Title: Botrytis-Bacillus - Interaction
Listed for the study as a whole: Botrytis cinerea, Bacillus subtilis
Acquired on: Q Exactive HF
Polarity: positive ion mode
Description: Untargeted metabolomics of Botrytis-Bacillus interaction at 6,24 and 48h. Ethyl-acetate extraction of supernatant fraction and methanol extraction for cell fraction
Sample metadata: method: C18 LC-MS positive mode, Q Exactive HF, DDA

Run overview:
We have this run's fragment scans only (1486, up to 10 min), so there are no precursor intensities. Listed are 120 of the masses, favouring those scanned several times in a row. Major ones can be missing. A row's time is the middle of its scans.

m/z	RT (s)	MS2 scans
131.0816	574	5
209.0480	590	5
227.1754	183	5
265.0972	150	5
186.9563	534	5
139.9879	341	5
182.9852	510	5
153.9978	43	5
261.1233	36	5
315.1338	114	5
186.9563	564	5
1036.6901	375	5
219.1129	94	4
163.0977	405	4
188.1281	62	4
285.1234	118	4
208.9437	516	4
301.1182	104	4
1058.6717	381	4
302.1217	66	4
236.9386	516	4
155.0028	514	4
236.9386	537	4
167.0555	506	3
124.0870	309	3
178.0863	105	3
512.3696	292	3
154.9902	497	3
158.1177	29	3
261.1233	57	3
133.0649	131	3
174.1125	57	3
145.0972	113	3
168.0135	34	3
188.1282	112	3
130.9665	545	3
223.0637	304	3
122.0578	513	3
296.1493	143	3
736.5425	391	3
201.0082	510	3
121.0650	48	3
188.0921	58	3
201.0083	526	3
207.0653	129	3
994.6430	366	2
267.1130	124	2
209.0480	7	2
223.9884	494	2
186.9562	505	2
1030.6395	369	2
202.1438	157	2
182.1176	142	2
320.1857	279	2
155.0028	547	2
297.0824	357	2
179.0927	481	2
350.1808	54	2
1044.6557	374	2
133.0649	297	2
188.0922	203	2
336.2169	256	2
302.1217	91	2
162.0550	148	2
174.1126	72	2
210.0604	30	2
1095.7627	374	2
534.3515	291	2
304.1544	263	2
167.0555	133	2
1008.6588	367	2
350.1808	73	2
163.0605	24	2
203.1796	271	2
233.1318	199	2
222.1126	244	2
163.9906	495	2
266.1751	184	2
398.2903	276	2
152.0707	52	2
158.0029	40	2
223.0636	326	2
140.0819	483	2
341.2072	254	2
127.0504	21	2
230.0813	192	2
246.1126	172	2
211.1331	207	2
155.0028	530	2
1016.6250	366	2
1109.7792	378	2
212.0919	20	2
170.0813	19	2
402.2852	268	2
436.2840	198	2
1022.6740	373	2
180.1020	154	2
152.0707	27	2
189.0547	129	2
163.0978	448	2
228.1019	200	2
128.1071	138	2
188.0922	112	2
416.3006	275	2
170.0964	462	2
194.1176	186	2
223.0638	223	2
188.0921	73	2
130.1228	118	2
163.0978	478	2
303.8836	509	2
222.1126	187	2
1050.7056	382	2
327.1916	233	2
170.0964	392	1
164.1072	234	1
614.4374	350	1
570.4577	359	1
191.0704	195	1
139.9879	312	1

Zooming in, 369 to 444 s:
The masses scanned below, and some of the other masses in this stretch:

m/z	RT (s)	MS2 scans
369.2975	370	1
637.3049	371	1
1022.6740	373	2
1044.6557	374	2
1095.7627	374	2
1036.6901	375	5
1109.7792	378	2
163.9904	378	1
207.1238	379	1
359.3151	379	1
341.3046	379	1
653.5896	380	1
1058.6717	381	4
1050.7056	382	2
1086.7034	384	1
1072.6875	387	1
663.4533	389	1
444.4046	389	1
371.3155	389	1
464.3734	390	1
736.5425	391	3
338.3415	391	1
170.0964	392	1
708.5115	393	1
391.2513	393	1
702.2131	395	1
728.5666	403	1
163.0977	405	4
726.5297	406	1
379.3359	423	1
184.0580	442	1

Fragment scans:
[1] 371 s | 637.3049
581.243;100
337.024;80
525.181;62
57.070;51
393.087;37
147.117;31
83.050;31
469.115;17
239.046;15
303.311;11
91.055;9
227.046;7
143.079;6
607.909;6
[M+H]+ of C33H50O8P2; best candidate, uncertain: CC(C)(C)c1ccc(OP2(=O)OCC3(CO2)COP(=O)(Oc2ccc(C(C)(C)C)cc2C(C)(C)C)OC3)c(C(C)(C)C)c1. Estimated probability 0.65. Class: Organic phosphoric acids and derivatives.
Peaks:
- m/z 581.243 C29H43O8P2+ loss of C4H8
- m/z 525.181 C25H35O8P2+
- m/z 393.087 C15H23O8P2+
- m/z 337.024 C11H15O8P2+
- m/z 239.046 C11H12O4P+
- m/z 147.117 C11H15+
- m/z 91.055 C7H7+
- m/z 83.050 C5H7O+
- m/z 57.070 C4H9+
Possible structures for C33H50O8P2 [M+H]+ (probability):
- CC(C)(C)c1ccc(OP2(=O)OCC3(CO2)COP(=O)(Oc2ccc(C(C)(C)C)cc2C(C)(C)C)OC3)c(C(C)(C)C)c1, p=65%
- something else, p=35%

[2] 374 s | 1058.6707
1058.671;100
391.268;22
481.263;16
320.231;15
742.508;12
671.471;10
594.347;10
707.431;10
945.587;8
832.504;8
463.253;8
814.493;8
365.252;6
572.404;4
Ion C53H93N7NaO13+, likely [M+Na]+ of C53H93N7O13; structure open. Estimated probability 0.99. Class: Peptidomimetics.
Peaks:
- m/z 1058.671 precursor
- m/z 945.587 C47H82N6NaO12+

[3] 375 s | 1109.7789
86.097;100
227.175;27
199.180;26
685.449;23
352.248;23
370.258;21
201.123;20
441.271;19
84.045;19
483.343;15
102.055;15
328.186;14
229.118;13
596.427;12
Ion C57H105N8O13+, likely [M+NH4]+ of C57H101N7O13; structure open. Estimated probability 0.89. Class: Peptidomimetics.
Peaks:
- m/z 370.258 C20H36NO5+
- m/z 352.248 C20H34NO4+
- m/z 229.118 C10H17N2O4+
- m/z 227.175 C12H23N2O2+
- m/z 201.123 C9H17N2O3+
- m/z 199.180 C11H23N2O+
- m/z 102.055 C4H8NO2+
- m/z 86.097 C5H12N+
- m/z 84.045 C4H6NO+

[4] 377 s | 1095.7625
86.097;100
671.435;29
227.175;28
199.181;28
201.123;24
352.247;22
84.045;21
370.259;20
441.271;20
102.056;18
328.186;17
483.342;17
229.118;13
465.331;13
Best ion formula, uncertain: C56H103N8O13+. Estimated probability 0.53.
Peaks:
- m/z 483.342 C22H43N8O4+
- m/z 370.259 C20H36NO5+
- m/z 229.118 C10H17N2O4+
- m/z 227.175 C12H23N2O2+
- m/z 201.123 C9H17N2O3+
- m/z 199.181 C11H23N2O+
- m/z 102.056 C4H8NO2+
- m/z 86.097 C5H12N+
- m/z 84.045 C4H6NO+

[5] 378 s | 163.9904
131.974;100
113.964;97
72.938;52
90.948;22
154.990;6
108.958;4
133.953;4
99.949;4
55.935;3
Reads as inorganic or metal-containing ion. Estimated probability 0.80.

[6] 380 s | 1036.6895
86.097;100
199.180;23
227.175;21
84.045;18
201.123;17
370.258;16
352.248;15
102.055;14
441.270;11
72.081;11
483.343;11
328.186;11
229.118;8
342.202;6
Ion C53H94N7O13+, likely [M+H]+ of C53H93N7O13; structure open. Estimated probability 1.00. Class: Peptidomimetics.
Peaks:
- m/z 328.186 C15H26N3O5+
- m/z 229.118 C10H17N2O4+
- m/z 227.175 C12H23N2O2+
- m/z 201.123 C9H17N2O3+
- m/z 199.180 C11H23N2O+
- m/z 102.055 C4H8NO2+
- m/z 86.097 C5H12N+
- m/z 84.045 C4H6NO+
- m/z 72.081 C4H10N+

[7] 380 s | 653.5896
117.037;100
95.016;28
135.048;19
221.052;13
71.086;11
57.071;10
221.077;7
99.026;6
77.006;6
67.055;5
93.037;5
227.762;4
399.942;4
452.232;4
Formula candidates: C41H81O3S+, score 0.34.

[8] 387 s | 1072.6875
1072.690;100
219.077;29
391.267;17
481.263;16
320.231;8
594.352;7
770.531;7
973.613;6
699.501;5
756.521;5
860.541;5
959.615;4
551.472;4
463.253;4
Ion C54H95N7NaO13+, likely [M+Na]+ of C54H95N7O13; structure open. Estimated probability 1.00. Class: Peptidomimetics.
Peaks:
- m/z 1072.690 precursor
- m/z 959.615 C49H86N5NaO12+•
- m/z 860.541 C45H74N5O11+
- m/z 391.267 C16H35N6O5+
- m/z 320.231 C16H31N3NaO2+
- m/z 219.077 C11H11N2O3+
Possible structures for C54H95N7O13 [M+Na]+ (probability):
- Surfactin D, CC(C)CCCCCCCCCCC1CC(=O)NC(CCC(=O)O)C(=O)NC(CC(C)C)C(=O)NC(CC(C)C)C(=O)NC(C(C)C)C(=O)NC(CC(=O)O)C(=O)NC(CC(C)C)C(=O)NC(CC(C)C)C(=O)O1, p=10%
- CCCC1NC(=O)C(CCC(=O)O)NC(=O)CC(CCCCCCCCCCCC(C)C)OC(=O)C(C(C)C)NC(=O)C(CC(C)C)NC(=O)C(CC(=O)O)NC(=O)C(CC(C)C)NC(=O)C(CC(C)C)NC1=O, p=8%
- CC(C)CCCCCCCCCCCC1CC(=O)NC(CCC(=O)O)C(=O)NC(CC(C)C)C(=O)NC(CC(C)C)C(=O)NC(C(C)C)C(=O)NC(CC(=O)O)C(=O)NC(CC(C)C)C(=O)NC(C(C)C)C(=O)O1 (in silico), p=5%
- CCC(C)CCCCCCCCCCC1CC(=O)NC(CCC(=O)O)C(=O)NC(CC(C)C)C(=O)NC(CC(C)C)C(=O)NC(C(C)C)C(=O)NC(CC(=O)O)C(=O)NC(CC(C)C)C(=O)NC(C(C)C)C(=O)O1 (in silico), p=4%
- CCCCCCCCCCCCCC1CC(=O)NC(CCC(=O)O)C(=O)NC(CC(C)C)C(=O)NC(CC(C)C)C(=O)NC(C(C)C)C(=O)NC(CC(=O)O)C(=O)NC(CC(C)C)C(=O)NC(CC(C)C)C(=O)O1 (in silico), p=3%
- something else, p=70%

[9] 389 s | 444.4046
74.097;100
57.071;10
Best ion formula, uncertain: C26H54NO4+. Estimated probability 0.72.
Peaks:
- m/z 74.097 C4H12N+
- m/z 57.071 C4H9+
Possible structures for C26H53NO4 [M+H]+ (probability):
- (1-hydroxy-3-octadecoxypropan-2-yl) N-butylcarbamate, CCCCCCCCCCCCCCCCCCOCC(CO)OC(=O)NCCCC, p=11%
- something else, p=89%

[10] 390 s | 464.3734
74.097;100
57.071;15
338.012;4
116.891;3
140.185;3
The ion is C28H50NO4+. Estimated probability 0.92.
Peaks:
- m/z 74.097 C4H12N+
- m/z 57.071 C4H9+

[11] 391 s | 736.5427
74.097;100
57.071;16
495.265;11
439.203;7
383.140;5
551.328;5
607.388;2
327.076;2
Best ion formula, uncertain: C51H71NNaO+. This scan alone may not settle the call. Estimated probability 0.85.
Peaks:
- m/z 551.328 C39H44NaO+
- m/z 495.265 C35H36NaO+
- m/z 439.203 C31H28NaO+
- m/z 383.140 C27H20NaO+
- m/z 74.097 C4H12N+
- m/z 57.071 C4H9+

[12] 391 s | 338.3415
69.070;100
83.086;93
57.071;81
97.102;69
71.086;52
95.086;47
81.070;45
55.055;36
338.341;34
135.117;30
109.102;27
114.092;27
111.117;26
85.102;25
Ion C22H44NO+, likely [M+H]+ of C22H43NO; structure open. Estimated probability 0.93. Class: Fatty Acyls.
Peaks:
- m/z 338.341 precursor
- m/z 135.117 C10H15+
- m/z 114.092 C6H12NO+
- m/z 111.117 C8H15+
- m/z 109.102 C8H13+
- m/z 97.102 C7H13+
- m/z 95.086 C7H11+
- m/z 85.102 C6H13+
- m/z 83.086 C6H11+
- m/z 81.070 C6H9+
- m/z 71.086 C5H11+
- m/z 69.070 C5H9+
- m/z 57.071 C4H9+
- m/z 55.055 C4H7+

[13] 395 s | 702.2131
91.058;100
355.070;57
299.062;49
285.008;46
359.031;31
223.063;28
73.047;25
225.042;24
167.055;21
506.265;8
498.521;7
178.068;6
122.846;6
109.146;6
Reads as siloxane background ion. Estimated probability 0.95.

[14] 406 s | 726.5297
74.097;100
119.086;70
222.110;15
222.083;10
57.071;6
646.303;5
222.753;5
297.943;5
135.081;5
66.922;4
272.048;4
Formula candidates: C44H72NO7+, score 0.65. If right, neutral C44H71NO7, [M+H]+. Under C44H72NO7+: assigned product ions: 135.081 C9H11O+, 119.086 C9H11+, 74.097 C4H12N+, 57.071 C4H9+.

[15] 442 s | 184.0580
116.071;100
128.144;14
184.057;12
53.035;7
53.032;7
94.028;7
Best ion formula, uncertain: C6H11NNaO4+. Estimated probability 0.51.
Peaks:
- m/z 184.057 precursor
- m/z 116.071 C5H10NO2+ loss of CHNaO2
- m/z 94.028 C5H4NO+
Possible structures for C6H11NO4 [M+Na]+ (probability):
- Glutamic acid gamma methyl ester, COC(=O)CCC(N)C(=O)O, p=41%
- something else, p=59%

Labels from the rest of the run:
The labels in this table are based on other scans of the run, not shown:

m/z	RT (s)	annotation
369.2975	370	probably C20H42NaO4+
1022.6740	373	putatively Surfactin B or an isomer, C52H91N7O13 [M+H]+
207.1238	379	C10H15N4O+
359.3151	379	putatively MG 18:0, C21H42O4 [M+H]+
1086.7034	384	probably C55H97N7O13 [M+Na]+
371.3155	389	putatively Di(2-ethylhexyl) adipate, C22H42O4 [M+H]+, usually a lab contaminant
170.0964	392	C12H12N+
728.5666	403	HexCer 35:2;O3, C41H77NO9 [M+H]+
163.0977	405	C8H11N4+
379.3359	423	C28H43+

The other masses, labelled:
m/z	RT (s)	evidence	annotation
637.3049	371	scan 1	tentatively CC(C)(C)c1ccc(OP2(=O)OCC3(CO2)COP(=O)(Oc2ccc(C(C)(C)C)cc2C(C)(C)C)OC3)c(C(C)(C)C)c1, C33H50O8P2 [M+H]+, usually a lab contaminant
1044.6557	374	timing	probably [M+Na]+ of the molecule that gives 1022.6740 (putatively Surfactin B or an isomer)
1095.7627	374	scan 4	tentatively C56H103N8O13+
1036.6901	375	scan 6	probably C53H93N7O13 [M+H]+
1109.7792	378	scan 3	probably C57H101N7O13 [M+NH4]+
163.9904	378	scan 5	probably an inorganic or metal-containing ion
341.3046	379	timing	probably [M+H-H2O]+ of the molecule that gives 359.3151 (putatively MG 18:0)
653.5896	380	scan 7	unknown
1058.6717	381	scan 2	probably C53H93N7O13 [M+Na]+
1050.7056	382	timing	probably [M+H]+ of the molecule that gives 1072.6875 (C54H95N7O13)
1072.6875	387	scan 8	probably C54H95N7O13 [M+Na]+
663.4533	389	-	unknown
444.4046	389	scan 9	tentatively C26H54NO4+
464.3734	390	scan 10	C28H50NO4+
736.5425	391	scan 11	tentatively C51H71NNaO+
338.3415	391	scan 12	probably C22H43NO [M+H]+
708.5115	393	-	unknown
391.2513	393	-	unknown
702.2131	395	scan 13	probably a siloxane background ion
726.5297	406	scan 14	unknown
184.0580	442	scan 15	tentatively C6H11NNaO4+

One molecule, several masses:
- At 373 s, 2 masses probably come from one molecule, putatively Surfactin B or an isomer (C52H91N7O13): 1022.6740 [M+H]+ and 1044.6557 [M+Na]+.
- At 379 s, 2 masses probably come from one molecule, putatively MG 18:0 (C21H42O4): 359.3151 [M+H]+ and 341.3046 [M+H-H2O]+.
- At 387 s, 2 masses probably come from one molecule, C54H95N7O13: 1072.6875 [M+Na]+ and 1050.7056 [M+H]+.